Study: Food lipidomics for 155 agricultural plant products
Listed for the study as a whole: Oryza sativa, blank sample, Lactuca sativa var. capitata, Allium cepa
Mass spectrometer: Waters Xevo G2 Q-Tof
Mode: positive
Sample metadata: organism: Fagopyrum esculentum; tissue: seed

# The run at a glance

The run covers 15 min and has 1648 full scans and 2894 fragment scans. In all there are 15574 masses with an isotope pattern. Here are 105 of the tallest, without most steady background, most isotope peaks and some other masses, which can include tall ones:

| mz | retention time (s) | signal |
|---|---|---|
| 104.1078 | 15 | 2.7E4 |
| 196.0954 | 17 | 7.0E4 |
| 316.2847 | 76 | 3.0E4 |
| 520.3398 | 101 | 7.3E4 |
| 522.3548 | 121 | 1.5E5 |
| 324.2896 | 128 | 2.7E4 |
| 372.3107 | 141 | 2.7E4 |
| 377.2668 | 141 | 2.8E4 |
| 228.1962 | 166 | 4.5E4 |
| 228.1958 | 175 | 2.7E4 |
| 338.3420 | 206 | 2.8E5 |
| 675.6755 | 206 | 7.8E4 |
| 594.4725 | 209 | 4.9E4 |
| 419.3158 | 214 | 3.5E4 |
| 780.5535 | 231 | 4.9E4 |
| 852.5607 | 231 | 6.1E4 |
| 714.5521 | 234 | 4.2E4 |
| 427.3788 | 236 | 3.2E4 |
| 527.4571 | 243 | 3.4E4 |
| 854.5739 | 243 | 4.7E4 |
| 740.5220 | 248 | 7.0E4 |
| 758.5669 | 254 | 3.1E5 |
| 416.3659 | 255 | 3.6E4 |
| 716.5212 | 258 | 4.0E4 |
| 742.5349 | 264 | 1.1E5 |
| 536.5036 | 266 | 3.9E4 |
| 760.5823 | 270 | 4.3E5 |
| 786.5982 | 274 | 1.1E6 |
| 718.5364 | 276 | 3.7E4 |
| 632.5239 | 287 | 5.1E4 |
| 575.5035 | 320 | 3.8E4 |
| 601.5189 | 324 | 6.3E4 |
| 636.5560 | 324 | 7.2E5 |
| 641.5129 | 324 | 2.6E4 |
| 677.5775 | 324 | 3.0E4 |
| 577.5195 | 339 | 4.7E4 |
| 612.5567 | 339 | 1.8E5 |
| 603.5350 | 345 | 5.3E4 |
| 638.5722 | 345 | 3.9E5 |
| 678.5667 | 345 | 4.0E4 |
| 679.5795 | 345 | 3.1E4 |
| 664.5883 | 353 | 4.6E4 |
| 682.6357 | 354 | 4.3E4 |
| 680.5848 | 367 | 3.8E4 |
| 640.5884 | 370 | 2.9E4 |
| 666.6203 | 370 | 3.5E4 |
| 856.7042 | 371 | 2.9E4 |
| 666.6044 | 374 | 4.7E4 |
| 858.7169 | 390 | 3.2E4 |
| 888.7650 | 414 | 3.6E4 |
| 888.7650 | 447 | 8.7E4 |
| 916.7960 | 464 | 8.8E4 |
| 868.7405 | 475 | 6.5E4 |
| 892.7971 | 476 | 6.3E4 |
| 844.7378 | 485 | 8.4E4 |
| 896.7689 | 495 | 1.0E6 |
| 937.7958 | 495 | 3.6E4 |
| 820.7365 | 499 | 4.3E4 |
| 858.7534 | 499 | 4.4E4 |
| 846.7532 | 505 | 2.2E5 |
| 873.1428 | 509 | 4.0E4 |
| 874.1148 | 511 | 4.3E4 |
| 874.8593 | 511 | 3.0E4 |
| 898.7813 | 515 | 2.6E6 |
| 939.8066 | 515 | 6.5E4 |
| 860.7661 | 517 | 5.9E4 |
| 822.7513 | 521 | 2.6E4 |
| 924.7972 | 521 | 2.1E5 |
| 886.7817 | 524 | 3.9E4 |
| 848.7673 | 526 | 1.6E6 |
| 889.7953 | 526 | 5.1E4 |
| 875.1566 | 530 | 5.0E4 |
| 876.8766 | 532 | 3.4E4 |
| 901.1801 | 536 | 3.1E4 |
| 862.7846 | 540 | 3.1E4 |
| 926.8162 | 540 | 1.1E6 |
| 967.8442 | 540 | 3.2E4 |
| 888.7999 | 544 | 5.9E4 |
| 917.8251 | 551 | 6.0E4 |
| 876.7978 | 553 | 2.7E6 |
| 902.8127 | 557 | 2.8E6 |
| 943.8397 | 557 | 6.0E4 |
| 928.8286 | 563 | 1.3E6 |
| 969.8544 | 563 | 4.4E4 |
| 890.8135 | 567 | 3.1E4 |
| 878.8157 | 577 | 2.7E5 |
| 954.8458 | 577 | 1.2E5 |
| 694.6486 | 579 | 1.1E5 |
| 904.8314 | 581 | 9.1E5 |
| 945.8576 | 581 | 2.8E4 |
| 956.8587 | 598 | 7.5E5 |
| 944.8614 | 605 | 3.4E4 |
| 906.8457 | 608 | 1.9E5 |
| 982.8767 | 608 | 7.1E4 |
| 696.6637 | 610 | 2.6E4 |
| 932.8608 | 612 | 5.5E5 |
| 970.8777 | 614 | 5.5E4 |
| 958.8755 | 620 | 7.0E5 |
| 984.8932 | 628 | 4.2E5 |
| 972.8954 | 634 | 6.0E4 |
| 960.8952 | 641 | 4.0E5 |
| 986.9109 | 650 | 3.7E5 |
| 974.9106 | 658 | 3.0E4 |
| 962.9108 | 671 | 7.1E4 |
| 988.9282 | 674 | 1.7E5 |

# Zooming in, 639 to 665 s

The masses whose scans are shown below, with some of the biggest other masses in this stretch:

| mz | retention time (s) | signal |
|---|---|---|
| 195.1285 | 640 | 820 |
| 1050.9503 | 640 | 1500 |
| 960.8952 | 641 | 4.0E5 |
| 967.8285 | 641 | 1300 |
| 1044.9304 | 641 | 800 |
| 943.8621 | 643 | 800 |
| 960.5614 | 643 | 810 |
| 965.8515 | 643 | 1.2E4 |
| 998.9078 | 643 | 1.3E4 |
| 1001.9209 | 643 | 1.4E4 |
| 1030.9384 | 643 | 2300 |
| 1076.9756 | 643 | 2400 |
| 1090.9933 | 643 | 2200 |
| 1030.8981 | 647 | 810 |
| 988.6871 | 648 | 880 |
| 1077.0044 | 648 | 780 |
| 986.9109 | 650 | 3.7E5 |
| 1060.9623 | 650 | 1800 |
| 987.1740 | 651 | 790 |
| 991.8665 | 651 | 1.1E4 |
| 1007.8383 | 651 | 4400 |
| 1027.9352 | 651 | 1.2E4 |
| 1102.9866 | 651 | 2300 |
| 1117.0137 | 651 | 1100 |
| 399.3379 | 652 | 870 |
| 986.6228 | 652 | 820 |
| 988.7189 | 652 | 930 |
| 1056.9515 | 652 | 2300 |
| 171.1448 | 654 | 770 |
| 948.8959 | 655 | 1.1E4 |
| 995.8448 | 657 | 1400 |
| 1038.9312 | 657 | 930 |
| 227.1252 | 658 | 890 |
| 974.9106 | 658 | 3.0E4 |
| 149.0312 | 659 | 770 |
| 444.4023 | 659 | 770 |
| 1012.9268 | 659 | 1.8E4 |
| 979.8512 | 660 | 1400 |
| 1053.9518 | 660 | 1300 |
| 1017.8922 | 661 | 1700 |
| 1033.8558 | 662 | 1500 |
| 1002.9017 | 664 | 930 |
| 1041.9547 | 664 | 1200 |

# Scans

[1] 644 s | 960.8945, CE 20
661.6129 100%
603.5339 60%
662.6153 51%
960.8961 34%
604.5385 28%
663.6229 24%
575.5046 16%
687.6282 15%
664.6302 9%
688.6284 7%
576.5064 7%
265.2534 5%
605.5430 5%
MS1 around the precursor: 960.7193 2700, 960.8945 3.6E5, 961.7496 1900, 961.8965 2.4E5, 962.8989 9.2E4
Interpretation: Level 3: TG 58:2 | C61H114O6 | [M+NH4]+. Sum composition; the individual chains are not resolved.
Peak assignments:
  960.8961: C61H118NO6+ (precursor)
  688.6284: C44H82NO4+
  687.6282: C45H83O4+
  664.6302: C42H82NO4+
  663.6229: C43H83O4+
  661.6129: C43H81O4+
  603.5339: C39H71O4+
  575.5046: C37H67O4+
  265.2534: C18H33O+

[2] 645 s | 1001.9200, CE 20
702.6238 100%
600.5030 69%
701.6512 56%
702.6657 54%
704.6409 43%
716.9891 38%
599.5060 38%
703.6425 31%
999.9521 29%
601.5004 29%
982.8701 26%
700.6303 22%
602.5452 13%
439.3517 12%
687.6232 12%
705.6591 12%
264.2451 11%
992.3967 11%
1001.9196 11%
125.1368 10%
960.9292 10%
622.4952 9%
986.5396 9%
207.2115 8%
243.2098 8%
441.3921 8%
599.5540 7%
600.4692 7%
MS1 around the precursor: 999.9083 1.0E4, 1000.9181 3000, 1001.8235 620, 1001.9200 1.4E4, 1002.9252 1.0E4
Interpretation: The ion is C63H121N2O6+. Another ion of the same compound would help confirm this.
Peak assignments:
  1001.9196: C63H121N2O6+ (precursor)
  702.6657: C42H88NO6+
  602.5452: C39H72NO3+
  599.5540: C39H71N2O2+
  441.3921: C27H53O4+
  439.3517: C25H47N2O4+
  243.2098: C18H27+
  207.2115: C15H27+

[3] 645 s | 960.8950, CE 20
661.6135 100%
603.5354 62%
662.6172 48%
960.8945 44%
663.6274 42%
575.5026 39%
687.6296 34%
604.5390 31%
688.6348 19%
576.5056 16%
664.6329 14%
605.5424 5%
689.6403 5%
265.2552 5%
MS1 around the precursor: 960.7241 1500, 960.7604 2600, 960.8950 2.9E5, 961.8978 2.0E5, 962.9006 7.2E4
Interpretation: triacylglycerol; TG 58:2; C61H114O6; [M+NH4]+.
Peak assignments:
  960.8945: C61H118NO6+ (precursor)
  687.6296: C45H83O4+
  663.6274: C43H83O4+
  661.6135: C43H81O4+
  603.5354: C39H71O4+
  575.5026: C37H67O4+
  265.2552: C18H33O+

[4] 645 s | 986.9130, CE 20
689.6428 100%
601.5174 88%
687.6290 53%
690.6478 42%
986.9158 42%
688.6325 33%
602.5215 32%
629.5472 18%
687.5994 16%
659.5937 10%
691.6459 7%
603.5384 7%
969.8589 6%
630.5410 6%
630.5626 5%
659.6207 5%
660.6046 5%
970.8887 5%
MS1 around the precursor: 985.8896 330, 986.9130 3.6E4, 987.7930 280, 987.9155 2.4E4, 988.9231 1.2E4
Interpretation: Level 3: TG 60:3 | C63H116O6 | [M+NH4]+.
Peak assignments:
  986.9158: C63H120NO6+ (precursor)
  689.6428: C45H85O4+
  687.6290: C45H83O4+
  659.6207: C40H83O6+
  659.5937: C43H79O4+
  630.5626: C37H76NO6+
  630.5410: C40H72NO4+
  629.5472: C41H73O4+
  603.5384: C39H71O4+
  601.5174: C39H69O4+

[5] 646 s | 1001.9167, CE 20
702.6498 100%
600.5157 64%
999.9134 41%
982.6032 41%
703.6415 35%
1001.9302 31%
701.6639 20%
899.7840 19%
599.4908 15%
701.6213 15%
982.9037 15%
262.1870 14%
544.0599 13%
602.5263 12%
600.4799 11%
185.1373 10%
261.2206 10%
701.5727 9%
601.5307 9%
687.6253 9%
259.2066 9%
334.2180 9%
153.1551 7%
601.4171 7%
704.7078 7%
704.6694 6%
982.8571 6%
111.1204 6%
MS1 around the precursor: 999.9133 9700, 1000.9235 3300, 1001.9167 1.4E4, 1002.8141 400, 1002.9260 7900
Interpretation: The ion is C63H121N2O6+. Another ion of the same compound would help confirm this.
Peak assignments:
  1001.9302: C63H121N2O6+ (precursor)
  703.6415: C44H83N2O4+
  701.6639: C43H89O6+
  701.6213: C44H81N2O4+
  601.5307: C38H69N2O3+
  600.5157: C35H70NO6+
  334.2180: C23H28NO+
  261.2206: C18H29O+
  259.2066: C18H27O+

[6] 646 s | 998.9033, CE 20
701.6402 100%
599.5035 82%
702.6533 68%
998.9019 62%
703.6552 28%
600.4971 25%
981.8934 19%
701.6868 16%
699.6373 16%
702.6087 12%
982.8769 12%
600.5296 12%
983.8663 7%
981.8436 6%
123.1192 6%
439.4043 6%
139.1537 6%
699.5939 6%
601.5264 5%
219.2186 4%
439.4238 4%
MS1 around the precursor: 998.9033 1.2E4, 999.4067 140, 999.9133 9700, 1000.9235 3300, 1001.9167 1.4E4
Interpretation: The ion is C64H120NO6+. Likely class: Glycerolipids.
Peak assignments:
  998.9019: C64H120NO6+ (precursor)
  982.8769: C63H116NO6+
  981.8934: C64H117O6+
  702.6087: C44H80NO5+
  701.6868: C47H89O3+
  701.6402: C46H85O4+
  699.5939: C45H79O5+
  600.5296: C39H70NO3+
  600.4971: C38H66NO4+
  599.5035: C39H67O4+

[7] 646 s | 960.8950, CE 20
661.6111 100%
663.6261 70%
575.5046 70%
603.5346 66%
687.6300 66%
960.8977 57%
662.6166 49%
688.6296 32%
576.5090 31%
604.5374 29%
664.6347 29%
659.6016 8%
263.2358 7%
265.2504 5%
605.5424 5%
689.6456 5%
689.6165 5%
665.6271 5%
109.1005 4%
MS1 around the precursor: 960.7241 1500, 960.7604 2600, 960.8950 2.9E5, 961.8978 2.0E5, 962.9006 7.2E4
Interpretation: The ion is C61H118NO6+. Likely class: Glycerolipids.
Peak assignments:
  960.8977: C61H118NO6+ (precursor)
  689.6456: C45H85O4+
  688.6296: C44H82NO4+
  687.6300: C45H83O4+
  663.6261: C43H83O4+
  661.6111: C43H81O4+
  659.6016: C43H79O4+
  603.5346: C39H71O4+
  575.5046: C37H67O4+
  265.2504: C18H33O+
  263.2358: C18H31O+
  109.1005: C8H13+

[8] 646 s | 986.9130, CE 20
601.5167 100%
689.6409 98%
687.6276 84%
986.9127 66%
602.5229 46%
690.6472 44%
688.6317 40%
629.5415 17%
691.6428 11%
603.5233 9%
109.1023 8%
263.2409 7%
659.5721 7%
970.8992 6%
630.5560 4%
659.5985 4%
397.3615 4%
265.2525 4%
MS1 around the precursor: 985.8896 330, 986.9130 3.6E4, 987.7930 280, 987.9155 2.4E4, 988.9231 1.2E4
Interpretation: Level 3: TG 60:3 | C63H116O6 | [M+NH4]+.
Peak assignments:
  986.9127: C63H120NO6+ (precursor)
  689.6409: C45H85O4+
  687.6276: C45H83O4+
  659.5985: C43H79O4+
  601.5167: C39H69O4+
  265.2525: C18H33O+
  109.1023: C8H13+

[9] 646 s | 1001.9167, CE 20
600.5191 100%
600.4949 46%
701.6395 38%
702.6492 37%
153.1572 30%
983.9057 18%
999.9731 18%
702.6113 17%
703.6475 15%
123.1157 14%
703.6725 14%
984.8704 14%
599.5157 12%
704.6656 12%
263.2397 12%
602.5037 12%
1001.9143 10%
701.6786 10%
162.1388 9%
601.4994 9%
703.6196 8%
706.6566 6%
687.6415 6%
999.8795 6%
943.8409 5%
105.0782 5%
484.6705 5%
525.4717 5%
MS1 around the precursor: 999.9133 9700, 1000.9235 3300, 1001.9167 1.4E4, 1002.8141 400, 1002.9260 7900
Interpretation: The ion is C63H121N2O6+. Another ion of the same compound would help confirm this.
Peak assignments:
  1001.9143: C63H121N2O6+ (precursor)
  983.9057: C63H119N2O5+
  943.8409: C59H111N2O6+
  703.6725: C45H87N2O3+
  703.6196: C45H83O5+
  687.6415: C44H83N2O3+
  600.5191: C35H70NO6+
  123.1157: C9H15+

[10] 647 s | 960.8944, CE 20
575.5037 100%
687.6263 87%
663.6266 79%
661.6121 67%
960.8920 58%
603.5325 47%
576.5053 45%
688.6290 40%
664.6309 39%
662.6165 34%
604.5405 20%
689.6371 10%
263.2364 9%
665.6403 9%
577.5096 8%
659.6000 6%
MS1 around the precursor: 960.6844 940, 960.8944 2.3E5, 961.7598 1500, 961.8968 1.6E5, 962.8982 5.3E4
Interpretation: The ion is C61H118NO6+. Likely class: Glycerolipids.
Peak assignments:
  960.8920: C61H118NO6+ (precursor)
  687.6263: C45H83O4+
  665.6403: C43H85O4+
  663.6266: C43H83O4+
  661.6121: C43H81O4+
  659.6000: C43H79O4+
  603.5325: C39H71O4+
  575.5037: C37H67O4+
  263.2364: C18H31O+

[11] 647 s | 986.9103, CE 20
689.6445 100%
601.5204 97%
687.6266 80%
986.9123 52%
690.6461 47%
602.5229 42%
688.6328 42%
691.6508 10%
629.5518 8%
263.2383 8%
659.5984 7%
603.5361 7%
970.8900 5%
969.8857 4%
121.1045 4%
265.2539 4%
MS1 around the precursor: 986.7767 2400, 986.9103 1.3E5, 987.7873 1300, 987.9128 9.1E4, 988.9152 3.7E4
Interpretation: The ion is C63H120NO6+. Likely class: Glycerolipids.
Peak assignments:
  986.9123: C63H120NO6+ (precursor)
  969.8857: C63H117O6+
  689.6445: C45H85O4+
  687.6266: C45H83O4+
  659.5984: C43H79O4+
  629.5518: C41H73O4+
  603.5361: C39H71O4+
  601.5204: C39H69O4+
  265.2539: C18H33O+
  263.2383: C18H31O+

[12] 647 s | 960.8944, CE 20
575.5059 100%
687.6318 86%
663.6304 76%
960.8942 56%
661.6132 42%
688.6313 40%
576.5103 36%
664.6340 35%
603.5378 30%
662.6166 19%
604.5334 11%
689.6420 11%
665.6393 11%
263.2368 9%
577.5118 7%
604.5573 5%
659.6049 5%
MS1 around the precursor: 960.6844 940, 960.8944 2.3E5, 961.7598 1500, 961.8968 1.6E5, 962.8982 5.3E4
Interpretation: triacylglycerol; TG 58:2; C61H114O6; [M+NH4]+.
Peak assignments:
  960.8942: C61H118NO6+ (precursor)
  689.6420: C45H85O4+
  687.6318: C45H83O4+
  663.6304: C43H83O4+
  661.6132: C43H81O4+
  604.5334: C38H70NO4+
  603.5378: C39H71O4+
  575.5059: C37H67O4+
  263.2368: C18H31O+

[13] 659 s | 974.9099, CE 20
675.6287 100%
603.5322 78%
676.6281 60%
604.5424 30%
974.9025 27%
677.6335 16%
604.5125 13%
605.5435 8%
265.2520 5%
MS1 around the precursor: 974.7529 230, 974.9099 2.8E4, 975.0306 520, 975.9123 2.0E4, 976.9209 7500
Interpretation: The ion is C62H120NO6+. Likely class: Glycerolipids.
Peak assignments:
  974.9025: C62H120NO6+ (precursor)
  676.6281: C43H82NO4+
  675.6287: C44H83O4+
  603.5322: C39H71O4+
  265.2520: C18H33O+

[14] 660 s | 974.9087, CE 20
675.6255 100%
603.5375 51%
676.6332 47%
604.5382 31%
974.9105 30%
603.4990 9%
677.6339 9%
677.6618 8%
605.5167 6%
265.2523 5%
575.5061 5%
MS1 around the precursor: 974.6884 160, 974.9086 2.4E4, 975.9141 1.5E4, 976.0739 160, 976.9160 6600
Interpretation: [M+NH4]+ of TG 59:2, C62H116O6 (rule-based lipid annotation). Sum composition; the individual chains are not resolved.
Peak assignments:
  974.9105: C62H120NO6+ (precursor)
  675.6255: C44H83O4+
  605.5167: C38H69O5+
  603.5375: C39H71O4+
  575.5061: C37H67O4+
  265.2523: C18H33O+

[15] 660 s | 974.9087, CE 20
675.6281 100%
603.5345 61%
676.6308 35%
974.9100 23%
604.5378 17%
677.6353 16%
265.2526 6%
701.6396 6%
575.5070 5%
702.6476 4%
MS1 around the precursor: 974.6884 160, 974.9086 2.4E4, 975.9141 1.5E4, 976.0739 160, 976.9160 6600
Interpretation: Level 3: TG 59:2 | C62H116O6 | [M+NH4]+.
Peak assignments:
  974.9100: C62H120NO6+ (precursor)
  701.6396: C46H85O4+
  675.6281: C44H83O4+
  603.5345: C39H71O4+
  575.5070: C37H67O4+
  265.2526: C18H33O+

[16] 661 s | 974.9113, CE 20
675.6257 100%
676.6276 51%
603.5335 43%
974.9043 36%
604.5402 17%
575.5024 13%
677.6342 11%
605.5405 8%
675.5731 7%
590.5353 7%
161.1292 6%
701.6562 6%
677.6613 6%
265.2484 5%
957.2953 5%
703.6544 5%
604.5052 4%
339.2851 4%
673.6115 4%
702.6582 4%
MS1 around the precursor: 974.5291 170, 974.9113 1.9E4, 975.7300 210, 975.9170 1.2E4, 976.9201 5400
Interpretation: The ion is C62H120NO6+. Likely class: Glycerolipids.
Peak assignments:
  974.9043: C62H120NO6+ (precursor)
  703.6544: C46H87O4+
  702.6582: C42H88NO6+
  676.6276: C43H82NO4+
  675.6257: C44H83O4+
  673.6115: C44H81O4+
  603.5335: C39H71O4+
  590.5353: C34H72NO6+
  575.5024: C37H67O4+

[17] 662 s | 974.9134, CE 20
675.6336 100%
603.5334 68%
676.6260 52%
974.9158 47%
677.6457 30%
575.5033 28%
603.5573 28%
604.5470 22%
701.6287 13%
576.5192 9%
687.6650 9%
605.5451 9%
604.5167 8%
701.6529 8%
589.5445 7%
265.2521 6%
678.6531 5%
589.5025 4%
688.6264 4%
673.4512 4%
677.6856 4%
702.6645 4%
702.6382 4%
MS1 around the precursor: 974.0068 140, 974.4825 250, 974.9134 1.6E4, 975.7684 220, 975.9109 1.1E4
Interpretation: The ion is C62H120NO6+. Likely class: Glycerolipids.
Peak assignments:
  974.9158: C62H120NO6+ (precursor)
  702.6645: C42H88NO6+
  702.6382: C45H84NO4+
  688.6264: C44H82NO4+
  687.6650: C46H87O3+
  677.6856: C45H89O3+
  677.6457: C44H85O4+
  676.6260: C43H82NO4+
  675.6336: C44H83O4+
  605.5451: C39H73O4+
  604.5470: C35H74NO6+
  603.5573: C36H75O6+
  603.5334: C39H71O4+
  589.5445: C35H73O6+
  576.5192: C33H70NO6+
  575.5033: C37H67O4+
  265.2521: C18H33O+

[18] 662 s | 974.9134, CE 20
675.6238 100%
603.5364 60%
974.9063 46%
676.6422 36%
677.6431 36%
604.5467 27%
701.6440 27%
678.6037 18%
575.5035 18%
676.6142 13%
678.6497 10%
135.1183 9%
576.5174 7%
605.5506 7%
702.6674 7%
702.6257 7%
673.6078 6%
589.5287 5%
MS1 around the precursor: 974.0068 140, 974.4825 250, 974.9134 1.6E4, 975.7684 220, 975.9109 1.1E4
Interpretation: The ion is C62H120NO6+. Likely class: Glycerolipids.
Peak assignments:
  974.9063: C62H120NO6+ (precursor)
  702.6674: C42H88NO6+
  701.6440: C46H85O4+
  678.6037: C42H80NO5+
  677.6431: C44H85O4+
  675.6238: C44H83O4+
  673.6078: C44H81O4+
  604.5467: C35H74NO6+
  603.5364: C39H71O4+
  576.5174: C33H70NO6+
  575.5035: C37H67O4+
  135.1183: C10H15+

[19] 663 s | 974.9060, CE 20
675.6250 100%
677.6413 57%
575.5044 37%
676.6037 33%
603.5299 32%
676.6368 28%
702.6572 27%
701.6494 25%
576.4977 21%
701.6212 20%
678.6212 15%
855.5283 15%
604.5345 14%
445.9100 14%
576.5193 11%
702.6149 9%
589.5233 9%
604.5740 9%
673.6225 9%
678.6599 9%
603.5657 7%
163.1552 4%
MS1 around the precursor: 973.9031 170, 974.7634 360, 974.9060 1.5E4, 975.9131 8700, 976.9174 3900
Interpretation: The ion is C62H120NO6+. Likely class: Glycerolipids.
Peak assignments:
  702.6572: C42H88NO6+
  701.6494: C46H85O4+
  677.6413: C44H85O4+
  675.6250: C44H83O4+
  603.5657: C40H75O3+
  603.5299: C39H71O4+
  589.5233: C38H69O4+
  576.5193: C33H70NO6+
  576.4977: C36H66NO4+
  575.5044: C37H67O4+

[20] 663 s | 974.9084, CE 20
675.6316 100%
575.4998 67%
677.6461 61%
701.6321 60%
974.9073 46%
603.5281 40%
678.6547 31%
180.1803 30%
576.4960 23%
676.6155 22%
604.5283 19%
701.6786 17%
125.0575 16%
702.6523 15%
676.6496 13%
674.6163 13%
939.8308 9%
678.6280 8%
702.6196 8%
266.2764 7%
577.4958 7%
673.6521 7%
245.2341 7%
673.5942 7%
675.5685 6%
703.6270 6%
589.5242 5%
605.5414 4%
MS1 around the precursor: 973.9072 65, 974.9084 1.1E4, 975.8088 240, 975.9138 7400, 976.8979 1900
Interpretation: The ion is C62H120NO6+. Likely class: Glycerolipids.
Peak assignments:
  974.9073: C62H120NO6+ (precursor)
  703.6270: C45H83O5+
  701.6786: C47H89O3+
  677.6461: C44H85O4+
  675.6316: C44H83O4+
  673.6521: C45H85O3+
  604.5283: C38H70NO4+
  589.5242: C38H69O4+
  576.4960: C36H66NO4+
  575.4998: C37H67O4+

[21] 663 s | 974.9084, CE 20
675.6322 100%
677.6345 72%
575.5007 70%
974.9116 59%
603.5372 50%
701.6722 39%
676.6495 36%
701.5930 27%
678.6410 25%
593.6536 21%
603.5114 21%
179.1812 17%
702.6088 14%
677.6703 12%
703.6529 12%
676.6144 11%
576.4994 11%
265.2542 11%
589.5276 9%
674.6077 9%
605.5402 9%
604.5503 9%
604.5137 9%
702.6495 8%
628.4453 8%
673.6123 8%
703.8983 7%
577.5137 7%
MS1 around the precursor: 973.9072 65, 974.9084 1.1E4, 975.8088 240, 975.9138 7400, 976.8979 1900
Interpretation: The ion is C62H120NO6+. Likely class: Glycerolipids.
Peak assignments:
  974.9116: C62H120NO6+ (precursor)
  703.6529: C46H87O4+
  701.6722: C43H89O6+
  678.6410: C43H84NO4+
  675.6322: C44H83O4+
  674.6077: C43H80NO4+
  673.6123: C44H81O4+
  604.5503: C35H74NO6+
  603.5372: C39H71O4+
  577.5137: C37H69O4+
  576.4994: C36H66NO4+
  575.5007: C37H67O4+
  265.2542: C18H33O+
  179.1812: C13H23+

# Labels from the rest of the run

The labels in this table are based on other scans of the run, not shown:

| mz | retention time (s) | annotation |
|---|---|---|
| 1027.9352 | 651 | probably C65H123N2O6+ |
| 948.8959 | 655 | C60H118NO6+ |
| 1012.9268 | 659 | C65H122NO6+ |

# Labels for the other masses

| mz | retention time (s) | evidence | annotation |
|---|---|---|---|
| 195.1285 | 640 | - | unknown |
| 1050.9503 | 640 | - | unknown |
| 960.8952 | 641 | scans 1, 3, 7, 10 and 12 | TG 58:2, C61H114O6 [M+NH4]+ |
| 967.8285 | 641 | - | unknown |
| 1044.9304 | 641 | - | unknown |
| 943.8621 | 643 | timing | probably [M+H]+ of the molecule that gives 960.8952 (TG 58:2) |
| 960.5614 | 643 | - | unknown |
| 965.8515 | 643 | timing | probably [M+Na]+ of the molecule that gives 960.8952 (TG 58:2) |
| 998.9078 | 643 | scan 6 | C64H120NO6+ |
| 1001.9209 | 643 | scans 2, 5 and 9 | probably C63H121N2O6+ |
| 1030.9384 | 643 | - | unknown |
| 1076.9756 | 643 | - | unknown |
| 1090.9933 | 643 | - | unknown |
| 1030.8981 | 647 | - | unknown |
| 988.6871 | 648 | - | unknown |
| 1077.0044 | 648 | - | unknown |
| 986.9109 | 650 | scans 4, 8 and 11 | TG 60:3, C63H116O6 [M+NH4]+ |
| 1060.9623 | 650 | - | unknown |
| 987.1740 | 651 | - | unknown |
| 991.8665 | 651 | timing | probably [M+Na]+ of the molecule that gives 986.9109 (TG 60:3) |
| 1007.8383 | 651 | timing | probably [M+K]+ of the molecule that gives 986.9109 (TG 60:3) |
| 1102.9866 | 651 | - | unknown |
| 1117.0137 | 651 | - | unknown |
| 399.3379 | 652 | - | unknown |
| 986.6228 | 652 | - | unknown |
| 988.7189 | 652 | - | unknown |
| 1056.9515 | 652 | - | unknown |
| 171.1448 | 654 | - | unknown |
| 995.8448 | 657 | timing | probably [M+K]+ of the molecule that gives 974.9106 (TG 59:2) |
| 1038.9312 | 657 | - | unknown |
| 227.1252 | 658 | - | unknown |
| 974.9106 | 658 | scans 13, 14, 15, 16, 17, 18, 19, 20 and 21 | TG 59:2, C62H116O6 [M+NH4]+ |
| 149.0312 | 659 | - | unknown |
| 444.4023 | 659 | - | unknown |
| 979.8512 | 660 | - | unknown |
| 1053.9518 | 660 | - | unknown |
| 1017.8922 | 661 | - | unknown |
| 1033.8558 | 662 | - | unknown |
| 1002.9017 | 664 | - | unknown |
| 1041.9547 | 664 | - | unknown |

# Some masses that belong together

- At 641 s, 3 masses probably come from one molecule, TG 58:2 (C61H114O6): 960.8952 [M+NH4]+, 943.8621 [M+H]+ and 965.8515 [M+Na]+.
- At 650 s, 3 masses probably come from one molecule, TG 60:3 (C63H116O6): 986.9109 [M+NH4]+, 991.8665 [M+Na]+ and 1007.8383 [M+K]+.
- At 658 s, 2 masses probably come from one molecule, TG 59:2 (C62H116O6): 974.9106 [M+NH4]+ and 995.8448 [M+K]+.